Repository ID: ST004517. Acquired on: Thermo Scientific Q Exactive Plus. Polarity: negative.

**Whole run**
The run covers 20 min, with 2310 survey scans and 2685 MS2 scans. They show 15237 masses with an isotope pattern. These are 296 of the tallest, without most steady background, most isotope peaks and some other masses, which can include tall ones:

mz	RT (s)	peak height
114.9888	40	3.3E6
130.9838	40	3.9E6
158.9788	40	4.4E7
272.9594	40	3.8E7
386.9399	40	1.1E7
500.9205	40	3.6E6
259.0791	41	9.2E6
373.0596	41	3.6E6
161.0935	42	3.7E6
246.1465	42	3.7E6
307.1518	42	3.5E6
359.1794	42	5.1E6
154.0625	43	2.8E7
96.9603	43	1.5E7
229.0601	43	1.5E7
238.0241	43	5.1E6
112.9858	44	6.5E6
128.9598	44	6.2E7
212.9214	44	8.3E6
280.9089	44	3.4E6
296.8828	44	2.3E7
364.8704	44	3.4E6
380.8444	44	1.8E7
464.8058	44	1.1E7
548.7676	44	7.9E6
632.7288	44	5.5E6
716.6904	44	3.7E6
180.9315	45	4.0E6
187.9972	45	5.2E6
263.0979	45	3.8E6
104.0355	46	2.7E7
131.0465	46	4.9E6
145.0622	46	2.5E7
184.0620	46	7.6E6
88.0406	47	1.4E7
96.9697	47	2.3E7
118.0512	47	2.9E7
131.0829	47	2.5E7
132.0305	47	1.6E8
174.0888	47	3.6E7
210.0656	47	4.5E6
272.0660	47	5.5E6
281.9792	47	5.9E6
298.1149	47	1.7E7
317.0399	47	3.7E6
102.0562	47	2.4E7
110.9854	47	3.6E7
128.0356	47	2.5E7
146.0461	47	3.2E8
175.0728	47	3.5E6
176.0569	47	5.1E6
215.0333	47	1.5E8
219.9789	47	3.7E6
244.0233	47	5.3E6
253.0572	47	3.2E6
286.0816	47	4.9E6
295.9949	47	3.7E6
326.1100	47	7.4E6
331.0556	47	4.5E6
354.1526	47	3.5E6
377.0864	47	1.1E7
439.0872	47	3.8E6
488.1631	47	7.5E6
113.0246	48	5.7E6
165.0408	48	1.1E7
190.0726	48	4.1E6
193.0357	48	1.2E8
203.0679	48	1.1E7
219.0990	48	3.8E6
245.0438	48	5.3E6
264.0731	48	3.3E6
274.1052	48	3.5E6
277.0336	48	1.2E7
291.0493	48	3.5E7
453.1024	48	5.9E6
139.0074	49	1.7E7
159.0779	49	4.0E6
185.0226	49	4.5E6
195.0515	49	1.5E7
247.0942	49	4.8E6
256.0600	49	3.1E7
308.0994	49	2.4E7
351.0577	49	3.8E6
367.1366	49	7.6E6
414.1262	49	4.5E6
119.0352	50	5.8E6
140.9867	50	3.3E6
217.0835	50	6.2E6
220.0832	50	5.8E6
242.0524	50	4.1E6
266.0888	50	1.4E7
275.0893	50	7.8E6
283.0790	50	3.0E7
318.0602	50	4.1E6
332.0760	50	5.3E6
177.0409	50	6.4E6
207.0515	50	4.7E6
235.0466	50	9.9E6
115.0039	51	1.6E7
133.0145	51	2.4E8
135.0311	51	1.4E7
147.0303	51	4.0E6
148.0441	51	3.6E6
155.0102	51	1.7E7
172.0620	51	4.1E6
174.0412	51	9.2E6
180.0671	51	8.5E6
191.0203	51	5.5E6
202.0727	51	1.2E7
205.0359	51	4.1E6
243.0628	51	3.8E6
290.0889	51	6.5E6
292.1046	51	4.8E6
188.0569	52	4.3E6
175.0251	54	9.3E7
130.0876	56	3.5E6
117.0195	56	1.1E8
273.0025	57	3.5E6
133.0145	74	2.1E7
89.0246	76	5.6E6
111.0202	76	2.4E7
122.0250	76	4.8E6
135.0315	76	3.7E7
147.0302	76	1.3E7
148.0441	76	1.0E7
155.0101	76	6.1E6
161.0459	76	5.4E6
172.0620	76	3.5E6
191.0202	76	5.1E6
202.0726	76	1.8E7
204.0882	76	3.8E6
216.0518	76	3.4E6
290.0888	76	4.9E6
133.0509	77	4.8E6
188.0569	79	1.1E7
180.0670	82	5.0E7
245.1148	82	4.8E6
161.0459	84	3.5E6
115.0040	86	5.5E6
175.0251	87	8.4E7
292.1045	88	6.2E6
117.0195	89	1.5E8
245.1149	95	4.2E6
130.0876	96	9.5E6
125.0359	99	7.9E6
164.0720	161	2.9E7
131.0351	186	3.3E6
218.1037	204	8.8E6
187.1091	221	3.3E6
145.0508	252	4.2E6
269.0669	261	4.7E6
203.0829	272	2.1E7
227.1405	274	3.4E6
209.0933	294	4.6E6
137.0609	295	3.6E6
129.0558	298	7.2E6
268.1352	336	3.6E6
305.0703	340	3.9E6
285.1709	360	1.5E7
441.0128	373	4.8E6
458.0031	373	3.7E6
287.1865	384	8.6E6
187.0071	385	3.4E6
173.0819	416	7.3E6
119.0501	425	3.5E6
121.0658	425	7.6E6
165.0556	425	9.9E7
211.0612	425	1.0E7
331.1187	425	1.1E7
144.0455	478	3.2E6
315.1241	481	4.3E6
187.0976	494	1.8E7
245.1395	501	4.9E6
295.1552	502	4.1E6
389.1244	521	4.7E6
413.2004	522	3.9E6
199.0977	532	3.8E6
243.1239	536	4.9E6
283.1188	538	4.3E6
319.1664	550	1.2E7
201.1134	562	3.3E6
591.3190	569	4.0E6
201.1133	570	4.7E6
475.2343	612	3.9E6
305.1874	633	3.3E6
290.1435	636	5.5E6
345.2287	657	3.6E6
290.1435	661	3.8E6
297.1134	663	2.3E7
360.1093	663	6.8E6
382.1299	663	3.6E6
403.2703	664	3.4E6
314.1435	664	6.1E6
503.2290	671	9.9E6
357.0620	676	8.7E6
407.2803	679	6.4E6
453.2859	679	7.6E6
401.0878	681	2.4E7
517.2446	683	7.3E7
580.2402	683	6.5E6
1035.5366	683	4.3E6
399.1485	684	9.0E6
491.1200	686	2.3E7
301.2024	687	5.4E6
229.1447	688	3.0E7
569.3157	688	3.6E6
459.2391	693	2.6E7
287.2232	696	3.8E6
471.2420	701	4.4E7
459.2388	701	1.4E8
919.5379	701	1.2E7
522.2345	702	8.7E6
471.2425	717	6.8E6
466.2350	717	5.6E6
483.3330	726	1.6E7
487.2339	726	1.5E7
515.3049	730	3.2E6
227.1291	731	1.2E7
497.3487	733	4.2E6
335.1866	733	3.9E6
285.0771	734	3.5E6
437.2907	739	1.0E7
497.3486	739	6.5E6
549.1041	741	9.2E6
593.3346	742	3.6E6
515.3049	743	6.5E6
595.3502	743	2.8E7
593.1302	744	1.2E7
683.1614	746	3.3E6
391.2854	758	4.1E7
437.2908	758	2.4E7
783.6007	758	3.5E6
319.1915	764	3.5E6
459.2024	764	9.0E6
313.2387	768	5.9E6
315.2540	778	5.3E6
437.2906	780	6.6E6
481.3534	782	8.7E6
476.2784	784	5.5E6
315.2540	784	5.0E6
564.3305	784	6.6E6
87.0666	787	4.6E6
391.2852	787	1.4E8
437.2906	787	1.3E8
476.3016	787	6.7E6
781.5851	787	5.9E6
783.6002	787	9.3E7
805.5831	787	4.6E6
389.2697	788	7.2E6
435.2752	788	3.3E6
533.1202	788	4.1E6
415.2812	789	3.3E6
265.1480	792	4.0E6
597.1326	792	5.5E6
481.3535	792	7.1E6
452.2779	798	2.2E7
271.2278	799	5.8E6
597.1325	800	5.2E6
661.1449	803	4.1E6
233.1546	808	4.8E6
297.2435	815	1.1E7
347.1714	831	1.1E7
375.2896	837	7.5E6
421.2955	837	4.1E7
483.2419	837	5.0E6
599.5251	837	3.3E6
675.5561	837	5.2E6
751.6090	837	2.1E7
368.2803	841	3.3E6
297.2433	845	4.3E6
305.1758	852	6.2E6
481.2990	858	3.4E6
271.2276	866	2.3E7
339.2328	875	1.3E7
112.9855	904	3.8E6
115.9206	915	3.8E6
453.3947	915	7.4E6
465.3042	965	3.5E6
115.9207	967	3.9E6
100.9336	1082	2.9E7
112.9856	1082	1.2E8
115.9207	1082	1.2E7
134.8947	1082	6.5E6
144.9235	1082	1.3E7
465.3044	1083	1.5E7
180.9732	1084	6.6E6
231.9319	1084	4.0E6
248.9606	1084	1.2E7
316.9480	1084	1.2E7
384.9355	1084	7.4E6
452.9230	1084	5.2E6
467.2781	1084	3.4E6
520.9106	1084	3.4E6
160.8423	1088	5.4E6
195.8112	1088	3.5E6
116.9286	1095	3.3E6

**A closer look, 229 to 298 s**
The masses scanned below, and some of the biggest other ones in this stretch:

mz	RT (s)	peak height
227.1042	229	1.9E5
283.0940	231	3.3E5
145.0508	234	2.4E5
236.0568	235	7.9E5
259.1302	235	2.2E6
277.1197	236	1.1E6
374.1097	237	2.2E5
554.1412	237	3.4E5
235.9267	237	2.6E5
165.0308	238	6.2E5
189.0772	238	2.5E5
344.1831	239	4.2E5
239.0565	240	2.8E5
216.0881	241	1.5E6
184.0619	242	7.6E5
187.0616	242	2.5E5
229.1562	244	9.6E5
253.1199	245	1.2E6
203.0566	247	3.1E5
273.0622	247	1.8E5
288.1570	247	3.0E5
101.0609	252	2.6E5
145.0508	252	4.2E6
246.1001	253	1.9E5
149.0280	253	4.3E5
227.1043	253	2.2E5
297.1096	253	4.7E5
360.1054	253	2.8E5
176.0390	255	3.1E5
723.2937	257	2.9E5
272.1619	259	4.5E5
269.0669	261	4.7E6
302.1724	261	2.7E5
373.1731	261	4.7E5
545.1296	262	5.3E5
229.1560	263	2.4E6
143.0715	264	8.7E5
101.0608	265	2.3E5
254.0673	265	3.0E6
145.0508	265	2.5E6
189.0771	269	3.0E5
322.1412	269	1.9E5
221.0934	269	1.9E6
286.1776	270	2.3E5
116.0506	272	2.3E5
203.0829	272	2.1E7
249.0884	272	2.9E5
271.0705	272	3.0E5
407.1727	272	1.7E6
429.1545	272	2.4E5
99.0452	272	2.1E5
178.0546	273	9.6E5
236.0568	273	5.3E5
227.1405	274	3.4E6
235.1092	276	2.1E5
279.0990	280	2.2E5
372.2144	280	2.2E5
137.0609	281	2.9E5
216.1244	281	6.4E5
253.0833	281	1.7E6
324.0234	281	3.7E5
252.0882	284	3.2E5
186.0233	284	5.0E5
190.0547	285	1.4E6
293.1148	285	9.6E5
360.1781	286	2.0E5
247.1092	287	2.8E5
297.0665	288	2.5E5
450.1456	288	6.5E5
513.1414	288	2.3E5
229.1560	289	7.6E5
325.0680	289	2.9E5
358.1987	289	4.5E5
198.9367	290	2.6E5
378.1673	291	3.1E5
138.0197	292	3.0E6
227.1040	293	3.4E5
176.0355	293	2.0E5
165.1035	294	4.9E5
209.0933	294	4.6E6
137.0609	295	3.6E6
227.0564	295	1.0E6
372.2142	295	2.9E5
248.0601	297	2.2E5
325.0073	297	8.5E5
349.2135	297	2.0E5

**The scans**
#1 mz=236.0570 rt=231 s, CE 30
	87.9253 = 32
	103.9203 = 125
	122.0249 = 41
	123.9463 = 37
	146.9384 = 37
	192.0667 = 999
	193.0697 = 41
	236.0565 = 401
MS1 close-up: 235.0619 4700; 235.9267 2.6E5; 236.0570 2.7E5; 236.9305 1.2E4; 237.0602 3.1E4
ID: C11H10NO5-; most likely C11H11NO5 as [M-H]-. No structure assigned.
Annotated peaks: 122.0249 = C6H4NO2-; 192.0667 = C10H10NO3-; 236.0565 = C11H10NO5- precursor
Candidates for C11H11NO5 [M-H]-, with the chance of each: 0.33 O=C(CN1C(=O)CCC1C(=O)O)c1ccco1; 0.03 5-[(2,6-dioxopiperidin-1-yl)methyl]furan-2-carboxylic acid, O=C(O)c1ccc(CN2C(=O)CCCC2=O)o1; 0.64 none of these

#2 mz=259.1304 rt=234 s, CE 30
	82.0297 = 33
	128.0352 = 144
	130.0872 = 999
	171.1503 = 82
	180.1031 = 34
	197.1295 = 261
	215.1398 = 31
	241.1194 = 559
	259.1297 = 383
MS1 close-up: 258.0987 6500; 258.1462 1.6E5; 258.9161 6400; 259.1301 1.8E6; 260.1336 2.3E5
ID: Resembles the [M-H]- spectrum of 2-(3-carboxypropanoylamino)-3-methylpentanoic acid (CCC(C)C(N=C(O)CCC(=O)O)C(=O)O, m/z 230.1034); the precursor differs by +CH3N. Likely C11H20N2O5, observed as [M-H]-. The scaffold is a hypothesis.
Annotated peaks: 82.0297 = C4H4NO-; 128.0352 = C5H6NO3-; 130.0872 = C6H12NO2-; 171.1503 = C9H19N2O-; 197.1295 = C10H17N2O2-; 241.1194 = C11H17N2O4-; 259.1297 = C11H19N2O5- precursor

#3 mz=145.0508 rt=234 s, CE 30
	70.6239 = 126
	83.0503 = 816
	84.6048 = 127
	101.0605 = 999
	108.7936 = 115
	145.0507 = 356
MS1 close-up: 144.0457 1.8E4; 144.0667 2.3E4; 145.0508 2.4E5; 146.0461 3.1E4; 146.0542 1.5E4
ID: Composition C6H9O4-; not identified further. Class: Fatty Acyls.
Annotated peaks: 83.0503 = C5H7O-; 101.0605 = C5H9O2-; 145.0507 = C6H9O4- precursor

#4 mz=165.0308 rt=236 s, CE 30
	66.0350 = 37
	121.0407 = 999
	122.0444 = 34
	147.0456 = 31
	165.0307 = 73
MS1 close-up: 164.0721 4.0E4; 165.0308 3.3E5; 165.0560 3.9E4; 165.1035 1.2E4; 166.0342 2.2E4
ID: C7H5N2O3-; most likely C7H6N2O3 as [M-H]-. No structure assigned.
Annotated peaks: 121.0407 = C6H5N2O-; 165.0307 = C7H5N2O3- precursor

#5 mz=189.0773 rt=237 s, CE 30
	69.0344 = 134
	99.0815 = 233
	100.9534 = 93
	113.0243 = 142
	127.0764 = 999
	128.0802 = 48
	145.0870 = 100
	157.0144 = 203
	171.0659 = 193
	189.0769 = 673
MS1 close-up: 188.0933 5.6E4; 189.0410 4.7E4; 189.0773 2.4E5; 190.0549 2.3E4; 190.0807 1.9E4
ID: Composition C8H13O5-; not identified further.
Annotated peaks: 69.0344 = C4H5O-; 99.0815 = C6H11O-; 113.0243 = C5H5O3-; 127.0764 = C7H11O2-; 145.0870 = C7H13O3-; 171.0659 = C8H11O4-; 189.0769 = C8H13O5- precursor

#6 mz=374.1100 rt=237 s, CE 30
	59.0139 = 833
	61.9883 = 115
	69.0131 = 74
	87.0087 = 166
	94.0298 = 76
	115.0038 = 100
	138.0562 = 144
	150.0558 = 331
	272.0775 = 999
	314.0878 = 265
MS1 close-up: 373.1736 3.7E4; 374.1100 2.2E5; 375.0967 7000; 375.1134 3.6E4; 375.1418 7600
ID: Tentative composition C15H20NO10-.
Annotated peaks: 59.0139 = C2H3O2-; 87.0087 = C3H3O3-; 94.0298 = C5H4NO-; 115.0038 = C4H3O4-; 138.0562 = C7H8NO2-; 150.0558 = C8H8NO2-; 272.0775 = C11H14NO7-; 314.0878 = C13H16NO8-

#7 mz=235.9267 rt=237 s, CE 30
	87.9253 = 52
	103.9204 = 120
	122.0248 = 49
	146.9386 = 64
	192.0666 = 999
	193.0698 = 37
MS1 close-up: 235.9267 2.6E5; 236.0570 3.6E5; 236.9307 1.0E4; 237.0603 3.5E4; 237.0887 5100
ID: Reads as inorganic or metal-containing ion. The spectrum may be mixed.

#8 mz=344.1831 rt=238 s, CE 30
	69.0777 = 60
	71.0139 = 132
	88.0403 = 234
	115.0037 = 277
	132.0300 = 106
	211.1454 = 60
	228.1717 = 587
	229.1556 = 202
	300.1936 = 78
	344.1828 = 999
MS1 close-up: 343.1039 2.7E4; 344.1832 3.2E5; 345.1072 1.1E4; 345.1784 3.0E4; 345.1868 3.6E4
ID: Composition C15H26N3O6-; not identified further.
Annotated peaks: 71.0139 = C3H3O2-; 88.0403 = C3H6NO2-; 115.0037 = C4H3O4-; 132.0300 = C4H6NO4-; 211.1454 = C11H19N2O2-; 228.1717 = C11H22N3O2-; 229.1556 = C11H21N2O3-; 300.1936 = C14H26N3O4-; 344.1828 = C15H26N3O6- precursor

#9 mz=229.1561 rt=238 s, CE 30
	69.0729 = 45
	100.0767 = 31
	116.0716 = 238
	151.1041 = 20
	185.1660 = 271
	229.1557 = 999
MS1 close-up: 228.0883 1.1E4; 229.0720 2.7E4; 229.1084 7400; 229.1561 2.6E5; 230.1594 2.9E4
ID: C11H21N2O3-; most likely C11H22N2O3 as [M-H]-. No structure assigned. Class: Carboxylic acids and derivatives.
Annotated peaks: 100.0767 = C5H10NO-; 116.0716 = C5H10NO2-; 185.1660 = C10H21N2O-; 229.1557 = C11H21N2O3- precursor
Candidates for C11H22N2O3 [M-H]-, with the chance of each: 0.12 Leucylvaline, CC(C)CC(N)C(=O)NC(C(=O)O)C(C)C; 0.04 H-Ile-Val-OH, CCC(C)C(N)C(=O)NC(C(=O)O)C(C)C; 0.84 none of these

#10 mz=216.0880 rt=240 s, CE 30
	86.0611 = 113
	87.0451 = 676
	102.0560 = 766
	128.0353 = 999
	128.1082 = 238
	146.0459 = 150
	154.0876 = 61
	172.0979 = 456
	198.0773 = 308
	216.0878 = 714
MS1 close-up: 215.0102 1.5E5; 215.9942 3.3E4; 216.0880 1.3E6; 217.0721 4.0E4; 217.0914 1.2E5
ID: [M-H]- of C9H15NO5, probably 2-(butanoylamino)pentanedioic acid, CCCC(=O)NC(CCC(=O)O)C(=O)O. Class: Carboxylic acids and derivatives.
Annotated peaks: 86.0611 = C4H8NO-; 87.0451 = C4H7O2-; 102.0560 = C4H8NO2-; 128.0353 = C5H6NO3-; 128.1082 = C7H14NO-; 146.0459 = C5H8NO4-; 154.0876 = C8H12NO2-; 172.0979 = C8H14NO3-; 198.0773 = C9H12NO4-; 216.0878 = C9H14NO5- precursor
Candidates for C9H15NO5 [M-H]-, with the chance of each: 0.72 2-(butanoylamino)pentanedioic acid, CCCC(=O)NC(CCC(=O)O)C(=O)O; 0.05 2-(2-methylpropanoylamino)pentanedioic acid, CC(C)C(=O)NC(CCC(=O)O)C(=O)O (in silico); 0.23 none of these

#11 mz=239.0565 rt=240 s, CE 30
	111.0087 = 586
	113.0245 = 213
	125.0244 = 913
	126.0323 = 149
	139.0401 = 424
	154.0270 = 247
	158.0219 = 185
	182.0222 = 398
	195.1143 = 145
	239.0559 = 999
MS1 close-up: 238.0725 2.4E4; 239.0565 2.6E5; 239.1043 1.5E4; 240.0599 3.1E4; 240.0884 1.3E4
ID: Composition C11H11O6-; not identified further.
Annotated peaks: 111.0087 = C5H3O3-; 113.0245 = C5H5O3-; 125.0244 = C6H5O3-; 126.0323 = C6H6O3-•; 139.0401 = C7H7O3-; 154.0270 = C7H6O4-•; 158.0219 = C6H6O5-•; 182.0222 = C8H6O5-•; 239.0559 = C11H11O6- precursor

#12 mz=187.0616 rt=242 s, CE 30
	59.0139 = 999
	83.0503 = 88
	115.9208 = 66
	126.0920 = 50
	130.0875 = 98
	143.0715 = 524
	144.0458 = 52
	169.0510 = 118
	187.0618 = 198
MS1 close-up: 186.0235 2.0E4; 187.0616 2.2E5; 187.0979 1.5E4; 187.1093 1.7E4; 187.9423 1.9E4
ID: C8H11O5-; most likely C8H12O5 as [M-H]-. No structure assigned.
Annotated peaks: 59.0139 = C2H3O2-; 83.0503 = C5H7O-; 143.0715 = C7H11O3-; 169.0510 = C8H9O4-; 187.0618 = C8H11O5- precursor

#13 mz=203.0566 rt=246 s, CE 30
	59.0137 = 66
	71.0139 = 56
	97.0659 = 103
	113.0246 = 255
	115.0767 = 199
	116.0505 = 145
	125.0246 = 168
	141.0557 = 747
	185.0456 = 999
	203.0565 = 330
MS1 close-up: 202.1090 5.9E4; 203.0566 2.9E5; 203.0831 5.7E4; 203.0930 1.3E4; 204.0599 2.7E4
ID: C8H11O6-; most likely C8H12O6 as [M-H]-. No structure assigned.
Annotated peaks: 59.0137 = C2H3O2-; 71.0139 = C3H3O2-; 97.0659 = C6H9O-; 113.0246 = C5H5O3-; 115.0767 = C6H11O2-; 125.0246 = C6H5O3-; 141.0557 = C7H9O3-; 185.0456 = C8H9O5-; 203.0565 = C8H11O6- precursor
Candidates for C8H12O6 [M-H]-, with the chance of each: 0.19 pentane-1,3,5-tricarboxylic acid, O=C(O)CCC(CCC(=O)O)C(=O)O; 0.81 none of these

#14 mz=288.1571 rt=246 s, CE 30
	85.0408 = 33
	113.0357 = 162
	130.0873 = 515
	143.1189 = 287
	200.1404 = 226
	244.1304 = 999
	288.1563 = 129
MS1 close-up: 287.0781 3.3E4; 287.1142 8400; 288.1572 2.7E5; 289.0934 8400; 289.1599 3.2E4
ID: C12H22N3O5-; most likely C12H23N3O5 as [M-H]-. No structure assigned.
Annotated peaks: 113.0357 = C4H5N2O2-; 130.0873 = C6H12NO2-; 143.1189 = C7H15N2O-; 200.1404 = C9H18N3O2-; 244.1304 = C10H18N3O4-; 288.1563 = C12H22N3O5- precursor
Candidates for C12H23N3O5 [M-H]-, with the chance of each: 0.07 Thr-Gly-Ile, CCC(C)C(NC(=O)CNC(=O)C(N)C(C)O)C(=O)O; 0.05 Thr-Gly-Leu, CC(C)CC(NC(=O)CNC(=O)C(N)C(C)O)C(=O)O; 0.03 Gly-Thr-Leu, CC(C)CC(NC(=O)C(NC(=O)CN)C(C)O)C(=O)O; 0.85 none of these

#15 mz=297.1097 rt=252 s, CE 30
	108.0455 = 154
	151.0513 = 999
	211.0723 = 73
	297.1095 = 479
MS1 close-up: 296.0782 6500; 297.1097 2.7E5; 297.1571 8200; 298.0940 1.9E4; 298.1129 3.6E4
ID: Tentative composition C13H17N2O6-.
Annotated peaks: 108.0455 = C6H6NO-; 151.0513 = C7H7N2O2-; 211.0723 = C9H11N2O4-; 297.1095 = C13H17N2O6- precursor

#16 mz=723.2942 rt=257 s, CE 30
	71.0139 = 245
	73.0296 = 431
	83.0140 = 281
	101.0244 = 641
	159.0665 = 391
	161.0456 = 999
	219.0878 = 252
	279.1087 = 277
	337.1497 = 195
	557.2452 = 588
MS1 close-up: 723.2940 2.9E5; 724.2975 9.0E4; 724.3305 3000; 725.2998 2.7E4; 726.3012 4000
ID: Ranked ion formulas (unconfirmed): C39H48O11P-, score 0.17; C29H47N4O17-, score 0.17.

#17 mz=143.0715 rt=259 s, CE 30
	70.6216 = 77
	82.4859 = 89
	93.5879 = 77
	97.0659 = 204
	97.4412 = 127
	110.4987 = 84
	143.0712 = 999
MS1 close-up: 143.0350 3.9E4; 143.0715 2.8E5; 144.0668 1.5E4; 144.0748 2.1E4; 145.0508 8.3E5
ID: Composition C7H11O3-; not identified further. This scan alone may not settle the call.

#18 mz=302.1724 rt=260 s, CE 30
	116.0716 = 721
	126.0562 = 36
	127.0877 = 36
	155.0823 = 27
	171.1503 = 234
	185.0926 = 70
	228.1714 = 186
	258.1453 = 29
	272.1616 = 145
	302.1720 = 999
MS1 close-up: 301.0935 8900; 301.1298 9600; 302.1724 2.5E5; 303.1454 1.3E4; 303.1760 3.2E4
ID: [M-H]- of C13H25N3O5; a weak lead is Ser-Val-Val, CC(C)C(NC(=O)C(NC(=O)C(N)CO)C(C)C)C(=O)O or something close to it.
Annotated peaks: 116.0716 = C5H10NO2-; 126.0562 = C6H8NO2-; 127.0877 = C6H11N2O-; 171.1503 = C9H19N2O-; 185.0926 = C8H13N2O3-; 228.1714 = C11H22N3O2-; 272.1616 = C12H22N3O4-; 302.1720 = C13H24N3O5- precursor

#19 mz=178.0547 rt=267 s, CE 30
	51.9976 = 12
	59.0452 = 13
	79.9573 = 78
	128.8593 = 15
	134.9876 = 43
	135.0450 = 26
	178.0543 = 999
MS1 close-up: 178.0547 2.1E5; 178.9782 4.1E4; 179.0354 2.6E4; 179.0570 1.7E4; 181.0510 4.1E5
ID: Tentatively Cyclamate, O=S(=O)(O)NC1CCCCC1 (C6H13NO3S, [M-H]-).

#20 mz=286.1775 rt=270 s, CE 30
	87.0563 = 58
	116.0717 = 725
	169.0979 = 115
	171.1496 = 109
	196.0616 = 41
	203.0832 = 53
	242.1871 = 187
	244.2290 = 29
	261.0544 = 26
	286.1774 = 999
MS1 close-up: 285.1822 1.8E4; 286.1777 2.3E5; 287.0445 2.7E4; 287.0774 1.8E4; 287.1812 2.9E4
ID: Neutral losses: CO2 to 242.1871. Ranked ion formulas (unconfirmed): C13H24N3O4-, score 0.87. If right, neutral C13H25N3O4, [M-H]-. Under C13H24N3O4-: fragments: 242.1871 C12H24N3O2-, 171.1496 C9H19N2O-, 169.0979 C8H13N2O2-, 116.0717 C5H10NO2-, 87.0563 C3H7N2O-.

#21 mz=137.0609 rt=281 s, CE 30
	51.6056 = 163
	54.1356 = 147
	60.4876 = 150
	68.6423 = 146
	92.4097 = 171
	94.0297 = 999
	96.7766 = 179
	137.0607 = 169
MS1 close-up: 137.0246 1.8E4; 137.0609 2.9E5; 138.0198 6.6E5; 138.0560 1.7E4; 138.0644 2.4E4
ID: Composition C8H9O2-; not identified further. This scan alone may not settle the call. Much of the strong signal is not assigned to this ion.

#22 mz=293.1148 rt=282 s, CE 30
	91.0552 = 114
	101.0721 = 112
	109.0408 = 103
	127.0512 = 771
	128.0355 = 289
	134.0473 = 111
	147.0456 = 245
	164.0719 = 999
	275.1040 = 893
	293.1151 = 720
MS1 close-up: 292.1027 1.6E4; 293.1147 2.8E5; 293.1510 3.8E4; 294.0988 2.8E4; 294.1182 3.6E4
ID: Composition C14H17N2O5-; not identified further. Class: Carboxylic acids and derivatives.
Annotated peaks: 91.0552 = C7H7-; 101.0721 = C4H9N2O-; 109.0408 = C5H5N2O-; 127.0512 = C5H7N2O2-; 128.0355 = C5H6NO3-; 147.0456 = C9H7O2-; 164.0719 = C9H10NO2-; 275.1040 = C14H15N2O4-; 293.1151 = C14H17N2O5- precursor

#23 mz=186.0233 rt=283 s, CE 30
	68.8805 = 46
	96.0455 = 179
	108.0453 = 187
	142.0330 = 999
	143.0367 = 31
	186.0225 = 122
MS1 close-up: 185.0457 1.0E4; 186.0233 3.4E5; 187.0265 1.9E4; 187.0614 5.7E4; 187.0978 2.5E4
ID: C7H8NO3S-; most likely C7H9NO3S as [M-H]-. No structure assigned.
Annotated peaks: 96.0455 = C5H6NO-; 108.0453 = C6H6NO-; 142.0330 = C6H8NOS-; 186.0225 = C7H8NO3S- precursor
Candidates for C7H9NO3S [M-H]-, with the chance of each: 0.22 O=C(O)C1CSC2CCC(=O)N21; 0.06 O=C1CCC2(C(=O)O)SCCN12; 0.03 2-(2-oxopropylidene)-1,3-thiazolidine-4-carboxylic acid, CC(=O)C=C1NC(C(=O)O)CS1; 0.69 none of these

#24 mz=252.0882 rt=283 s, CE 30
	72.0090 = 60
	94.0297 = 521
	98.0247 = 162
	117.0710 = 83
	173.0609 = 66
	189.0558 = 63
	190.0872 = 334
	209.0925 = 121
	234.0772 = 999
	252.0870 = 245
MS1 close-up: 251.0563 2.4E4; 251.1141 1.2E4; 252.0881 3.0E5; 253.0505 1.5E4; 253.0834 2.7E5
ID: C12H14NO5-; most likely C12H15NO5 as [M-H]-. No structure assigned.
Annotated peaks: 72.0090 = C2H2NO2-; 94.0297 = C5H4NO-; 98.0247 = C4H4NO2-; 117.0710 = C9H9-; 173.0609 = C11H9O2-; 189.0558 = C11H9O3-; 190.0872 = C11H12NO2-; 234.0772 = C12H12NO4-; 252.0870 = C12H14NO5- precursor
Candidates for C12H15NO5 [M-H]-, with the chance of each: 0.28 4-amino-2-benzyl-2-hydroxypentanedioic acid, NC(CC(O)(Cc1ccccc1)C(=O)O)C(=O)O; 0.72 none of these

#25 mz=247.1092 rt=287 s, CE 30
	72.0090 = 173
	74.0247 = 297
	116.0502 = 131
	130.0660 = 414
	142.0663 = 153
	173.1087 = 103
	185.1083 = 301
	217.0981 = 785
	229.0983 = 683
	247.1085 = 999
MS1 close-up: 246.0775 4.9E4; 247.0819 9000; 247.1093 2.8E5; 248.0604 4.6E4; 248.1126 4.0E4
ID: C13H15N2O3-; most likely C13H16N2O3 as [M-H]-. No structure assigned.
Annotated peaks: 72.0090 = C2H2NO2-; 74.0247 = C2H4NO2-; 116.0502 = C8H6N-; 130.0660 = C9H8N-; 142.0663 = C10H8N-; 173.1087 = C11H13N2-; 185.1083 = C12H13N2-; 217.0981 = C12H13N2O2-; 229.0983 = C13H13N2O2-; 247.1085 = C13H15N2O3- precursor
Candidates for C13H16N2O3 [M-H]-, with the chance of each: 0.34 2-amino-3-[2-(2-hydroxyethyl)-1H-indol-3-yl]propanoic acid, NC(Cc1c(CCO)[nH]c2ccccc12)C(=O)O; 0.09 NC(CC12OCCC1Nc1ccccc12)C(=O)O; 0.06 NC(CC12CCOC1Nc1ccccc12)C(=O)O; 0.04 NC(CC12COCC1Nc1ccccc12)C(=O)O; 0.47 none of these

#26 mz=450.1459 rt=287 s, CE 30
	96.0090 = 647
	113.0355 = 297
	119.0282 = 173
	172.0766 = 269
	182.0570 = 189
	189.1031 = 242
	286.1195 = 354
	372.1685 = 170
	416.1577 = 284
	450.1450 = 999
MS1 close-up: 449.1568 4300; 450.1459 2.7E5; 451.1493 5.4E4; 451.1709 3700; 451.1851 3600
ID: Neutral losses: H2S to 416.1577.

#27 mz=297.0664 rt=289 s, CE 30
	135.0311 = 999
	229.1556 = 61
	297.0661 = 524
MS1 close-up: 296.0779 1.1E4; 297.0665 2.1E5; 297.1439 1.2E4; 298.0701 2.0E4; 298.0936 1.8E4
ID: [M-H]- of C11H14N4O4S; probably 5'-Methylthioinosine, CSCC1OC(n2cnc3c(=O)[nH]cnc32)C(O)C1O or a near isomer.
Annotated peaks: 135.0311 = C5H3N4O-; 297.0661 = C11H13N4O4S- precursor

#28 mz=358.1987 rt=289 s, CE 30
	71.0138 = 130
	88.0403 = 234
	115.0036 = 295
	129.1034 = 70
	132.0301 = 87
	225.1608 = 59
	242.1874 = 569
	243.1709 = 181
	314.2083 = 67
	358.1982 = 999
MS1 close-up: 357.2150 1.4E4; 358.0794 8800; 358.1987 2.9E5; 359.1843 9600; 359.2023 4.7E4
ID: Composition C16H28N3O6-; not identified further.
Annotated peaks: 71.0138 = C3H3O2-; 88.0403 = C3H6NO2-; 115.0036 = C4H3O4-; 129.1034 = C6H13N2O-; 132.0301 = C4H6NO4-; 225.1608 = C12H21N2O2-; 242.1874 = C12H24N3O2-; 243.1709 = C12H23N2O3-; 314.2083 = C15H28N3O4-; 358.1982 = C16H28N3O6- precursor

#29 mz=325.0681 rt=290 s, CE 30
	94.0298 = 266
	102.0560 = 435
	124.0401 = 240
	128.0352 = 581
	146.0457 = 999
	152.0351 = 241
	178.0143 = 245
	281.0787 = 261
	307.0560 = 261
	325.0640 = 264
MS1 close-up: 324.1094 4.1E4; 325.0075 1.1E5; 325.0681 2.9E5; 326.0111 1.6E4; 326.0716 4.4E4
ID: C13H13N2O8-; most likely C13H14N2O8 as [M-H]-. No structure assigned. Class: Carboxylic acids and derivatives.
Annotated peaks: 94.0298 = C5H4NO-; 102.0560 = C4H8NO2-; 124.0401 = C6H6NO2-; 128.0352 = C5H6NO3-; 146.0457 = C5H8NO4-; 152.0351 = C7H6NO3-; 281.0787 = C12H13N2O6-; 307.0560 = C13H11N2O7-; 325.0640 = C13H13N2O8- precursor

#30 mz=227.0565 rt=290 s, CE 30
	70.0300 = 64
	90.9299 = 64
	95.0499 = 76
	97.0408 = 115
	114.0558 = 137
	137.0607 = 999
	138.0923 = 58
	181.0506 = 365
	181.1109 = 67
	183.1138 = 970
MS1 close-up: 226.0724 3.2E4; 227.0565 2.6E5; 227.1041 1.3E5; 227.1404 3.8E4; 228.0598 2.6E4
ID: Composition C10H11O6-; not identified further.
Annotated peaks: 95.0499 = C6H7O-; 137.0607 = C8H9O2-; 181.0506 = C9H9O4-

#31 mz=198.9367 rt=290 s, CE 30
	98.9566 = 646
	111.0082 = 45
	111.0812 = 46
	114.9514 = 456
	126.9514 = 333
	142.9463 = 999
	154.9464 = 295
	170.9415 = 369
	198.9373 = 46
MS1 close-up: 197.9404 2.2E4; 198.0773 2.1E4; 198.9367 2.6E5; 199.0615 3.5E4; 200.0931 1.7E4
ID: Reads as inorganic or metal-containing ion.

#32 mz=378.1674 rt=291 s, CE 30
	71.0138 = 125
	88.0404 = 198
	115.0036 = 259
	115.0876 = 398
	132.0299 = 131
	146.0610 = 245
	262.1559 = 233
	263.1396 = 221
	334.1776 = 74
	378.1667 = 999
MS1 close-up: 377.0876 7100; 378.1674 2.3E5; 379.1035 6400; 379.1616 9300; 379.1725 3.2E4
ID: Composition C18H24N3O6-; not identified further. Class: Polypeptides.
Annotated peaks: 71.0138 = C3H3O2-; 88.0404 = C3H6NO2-; 115.0036 = C4H3O4-; 115.0876 = C5H11N2O-; 132.0299 = C4H6NO4-; 146.0610 = C9H8NO-; 262.1559 = C14H20N3O2-; 263.1396 = C14H19N2O3-; 334.1776 = C17H24N3O4-; 378.1667 = C18H24N3O6- precursor

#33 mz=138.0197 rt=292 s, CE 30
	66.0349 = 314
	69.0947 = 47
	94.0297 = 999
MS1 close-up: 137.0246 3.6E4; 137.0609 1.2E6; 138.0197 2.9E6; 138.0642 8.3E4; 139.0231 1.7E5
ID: Tentatively 3-hydroxypicolinic acid, O=C(O)c1ncccc1O (C6H5NO3, [M-H]-).
Annotated peaks: 66.0349 = C4H4N-; 94.0297 = C5H4NO-
Candidates for C6H5NO3 [M-H]-, with the chance of each: 0.53 3-hydroxypicolinic acid, O=C(O)c1ncccc1O; 0.09 2-oxo-1H-pyridine-3-carboxylic acid, O=C(O)c1ccc[nH]c1=O; 0.06 6-hydroxynicotinate, O=C(O)c1ccc(=O)[nH]c1; 0.32 none of these

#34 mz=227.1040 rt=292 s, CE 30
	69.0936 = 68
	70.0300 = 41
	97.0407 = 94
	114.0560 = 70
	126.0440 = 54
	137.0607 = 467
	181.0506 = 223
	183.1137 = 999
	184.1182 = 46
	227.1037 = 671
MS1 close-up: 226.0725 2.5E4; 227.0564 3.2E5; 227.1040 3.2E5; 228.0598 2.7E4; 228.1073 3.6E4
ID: C10H15N2O4-; most likely C10H16N2O4 as [M-H]-. No structure assigned. Class: Carboxylic acids and derivatives.
Annotated peaks: 70.0300 = C3H4NO-; 97.0407 = C4H5N2O-; 114.0560 = C5H8NO2-; 137.0607 = C8H9O2-; 181.0506 = C9H9O4-; 183.1137 = C9H15N2O2-; 227.1037 = C10H15N2O4- precursor
Candidates for C10H16N2O4 [M-H]-, with the chance of each: 0.14 CC(C)CC1NC(=O)C(CC(=O)O)NC1=O; 0.08 2-(5-butan-2-yl-3,6-dioxopiperazin-2-yl)acetic acid, CCC(C)C1NC(=O)C(CC(=O)O)NC1=O (in silico); 0.78 none of these

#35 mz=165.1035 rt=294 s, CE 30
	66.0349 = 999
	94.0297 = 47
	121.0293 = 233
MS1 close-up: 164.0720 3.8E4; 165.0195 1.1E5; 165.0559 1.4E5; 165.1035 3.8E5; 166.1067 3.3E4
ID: C9H13N2O-; most likely C9H14N2O as [M-H]-. No structure assigned.
Annotated peaks: 66.0349 = C4H4N-; 94.0297 = C5H4NO-

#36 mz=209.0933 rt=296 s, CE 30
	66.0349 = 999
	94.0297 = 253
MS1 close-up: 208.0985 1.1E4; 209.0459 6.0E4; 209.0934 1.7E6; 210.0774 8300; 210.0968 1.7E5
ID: C10H13N2O3-; most likely C10H14N2O3 as [M-H]-. No structure assigned. Class: Carboxylic acids and derivatives.
Annotated peaks: 66.0349 = C4H4N-; 94.0297 = C5H4NO-
Candidates for C10H14N2O3 [M-H]-, with the chance of each: 0.40 3-methyl-2-(1H-pyrrole-2-carbonylamino)butanoic acid, CC(C)C(NC(=O)c1ccc[nH]1)C(=O)O; 0.05 1-(6-hydroxy-3-pyridyl)-4-(methylamino)butan-1-one, CNCCCC(=O)c1ccc(O)nc1O; 0.03 CC(C)C(N)C(=O)n1cccc1C(=O)O (in silico); 0.52 none of these

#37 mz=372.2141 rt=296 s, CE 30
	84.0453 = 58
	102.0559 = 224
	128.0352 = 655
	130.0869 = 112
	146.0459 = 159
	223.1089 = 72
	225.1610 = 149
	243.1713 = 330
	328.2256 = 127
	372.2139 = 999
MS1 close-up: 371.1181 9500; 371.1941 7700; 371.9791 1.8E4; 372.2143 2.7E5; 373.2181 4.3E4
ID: Composition C17H30N3O6-; not identified further.
Annotated peaks: 84.0453 = C4H6NO-; 102.0559 = C4H8NO2-; 128.0352 = C5H6NO3-; 130.0869 = C6H12NO2-; 146.0459 = C5H8NO4-; 223.1089 = C11H15N2O3-; 225.1610 = C12H21N2O2-; 243.1713 = C12H23N2O3-; 328.2256 = C16H30N3O4-; 372.2139 = C17H30N3O6- precursor

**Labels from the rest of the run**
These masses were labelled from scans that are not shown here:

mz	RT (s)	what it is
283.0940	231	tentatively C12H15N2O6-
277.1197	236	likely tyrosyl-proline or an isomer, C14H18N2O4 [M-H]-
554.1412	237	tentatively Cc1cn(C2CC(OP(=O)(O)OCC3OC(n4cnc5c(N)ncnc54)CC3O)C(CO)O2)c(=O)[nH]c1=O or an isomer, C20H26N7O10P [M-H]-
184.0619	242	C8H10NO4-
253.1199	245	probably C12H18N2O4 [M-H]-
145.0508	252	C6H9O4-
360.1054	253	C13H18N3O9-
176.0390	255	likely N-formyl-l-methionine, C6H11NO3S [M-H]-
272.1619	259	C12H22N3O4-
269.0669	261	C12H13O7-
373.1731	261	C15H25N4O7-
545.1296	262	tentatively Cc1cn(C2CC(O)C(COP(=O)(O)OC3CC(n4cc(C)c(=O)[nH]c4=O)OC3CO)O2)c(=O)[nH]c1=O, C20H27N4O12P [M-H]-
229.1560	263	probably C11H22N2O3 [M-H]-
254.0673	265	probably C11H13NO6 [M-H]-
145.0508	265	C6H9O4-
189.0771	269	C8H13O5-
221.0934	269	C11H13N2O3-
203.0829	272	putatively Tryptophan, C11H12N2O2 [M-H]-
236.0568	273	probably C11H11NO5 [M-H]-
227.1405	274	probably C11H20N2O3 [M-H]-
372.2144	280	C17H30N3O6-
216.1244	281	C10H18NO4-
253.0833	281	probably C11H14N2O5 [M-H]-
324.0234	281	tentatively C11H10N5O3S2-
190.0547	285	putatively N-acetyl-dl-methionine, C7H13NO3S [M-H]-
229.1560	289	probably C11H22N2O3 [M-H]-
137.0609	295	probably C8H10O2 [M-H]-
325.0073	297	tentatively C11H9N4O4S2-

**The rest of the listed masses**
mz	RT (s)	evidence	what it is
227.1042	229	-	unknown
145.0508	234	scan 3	C6H9O4-
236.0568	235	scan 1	probably C11H11NO5 [M-H]-
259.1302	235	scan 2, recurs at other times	probably C11H20N2O5 [M-H]- (perhaps background, or a peak's tail)
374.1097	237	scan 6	tentatively C15H20NO10-
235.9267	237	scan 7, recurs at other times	probably an inorganic or metal-containing ion (perhaps background, or a peak's tail)
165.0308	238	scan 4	probably C7H6N2O3 [M-H]-
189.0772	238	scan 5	C8H13O5-
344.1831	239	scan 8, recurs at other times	C15H26N3O6- (perhaps background, or a peak's tail)
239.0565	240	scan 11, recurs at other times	C11H11O6- (perhaps background, or a peak's tail)
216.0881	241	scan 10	likely 2-(butanoylamino)pentanedioic acid, C9H15NO5 [M-H]-
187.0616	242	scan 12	probably C8H12O5 [M-H]-
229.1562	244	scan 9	probably C11H22N2O3 [M-H]-
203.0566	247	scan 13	probably C8H12O6 [M-H]-
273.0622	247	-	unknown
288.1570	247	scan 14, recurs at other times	probably C12H23N3O5 [M-H]- (perhaps background, or a peak's tail)
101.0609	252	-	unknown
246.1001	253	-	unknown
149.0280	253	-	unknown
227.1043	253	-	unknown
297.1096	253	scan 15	tentatively C13H17N2O6-
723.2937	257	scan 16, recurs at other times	unknown (perhaps background, or a peak's tail)
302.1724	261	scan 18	tentatively Ser-Val-Val or an isomer, C13H25N3O5 [M-H]-
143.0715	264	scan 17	probably C7H11O3-
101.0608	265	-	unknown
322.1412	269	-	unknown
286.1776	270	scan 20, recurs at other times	unknown (perhaps background, or a peak's tail)
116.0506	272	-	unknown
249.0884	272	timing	probably [M+HCOO]- of the molecule that gives 203.0829 (putatively Tryptophan)
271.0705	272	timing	probably [M-H+HCOONa]- of the molecule that gives 203.0829 (putatively Tryptophan)
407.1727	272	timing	probably [2M-H]- of the molecule that gives 203.0829 (putatively Tryptophan)
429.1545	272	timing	probably [2M+Na-2H]- of the molecule that gives 203.0829 (putatively Tryptophan)
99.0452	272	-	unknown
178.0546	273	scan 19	tentatively Cyclamate, C6H13NO3S [M-H]-
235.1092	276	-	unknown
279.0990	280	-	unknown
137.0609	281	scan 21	probably C8H9O2- (the spectrum may be mixed)
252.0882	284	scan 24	probably C12H15NO5 [M-H]-
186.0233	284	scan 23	probably C7H9NO3S [M-H]-
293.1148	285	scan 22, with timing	probably [M+HCOO]- of the molecule that gives 247.1092 (C13H16N2O3)
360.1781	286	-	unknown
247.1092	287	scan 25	probably C13H16N2O3 [M-H]-
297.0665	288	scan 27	likely 5'-Methylthioinosine or an isomer, C11H14N4O4S [M-H]-
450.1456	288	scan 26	unknown
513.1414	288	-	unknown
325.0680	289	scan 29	probably C13H14N2O8 [M-H]-
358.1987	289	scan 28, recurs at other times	C16H28N3O6- (perhaps background, or a peak's tail)
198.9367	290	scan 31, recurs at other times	probably an inorganic or metal-containing ion (perhaps background, or a peak's tail)
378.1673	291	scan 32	C18H24N3O6-
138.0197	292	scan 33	tentatively 3-hydroxypicolinic acid, C6H5NO3 [M-H]-
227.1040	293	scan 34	probably C10H16N2O4 [M-H]-
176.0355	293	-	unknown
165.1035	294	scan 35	probably C9H14N2O [M-H]-
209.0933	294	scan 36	probably C10H14N2O3 [M-H]-
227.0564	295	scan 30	C10H11O6-
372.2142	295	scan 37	C17H30N3O6-
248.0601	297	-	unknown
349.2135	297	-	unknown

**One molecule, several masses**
- At 272 s, 5 masses probably come from one molecule, putatively Tryptophan (C11H12N2O2): 203.0829 [M-H]-, 249.0884 [M+HCOO]-, 271.0705 [M-H+HCOONa]-, 407.1727 [2M-H]- and 429.1545 [2M+Na-2H]-.
- At 287 s, 2 masses probably come from one molecule, C13H16N2O3: 247.1092 [M-H]- and 293.1148 [M+HCOO]-.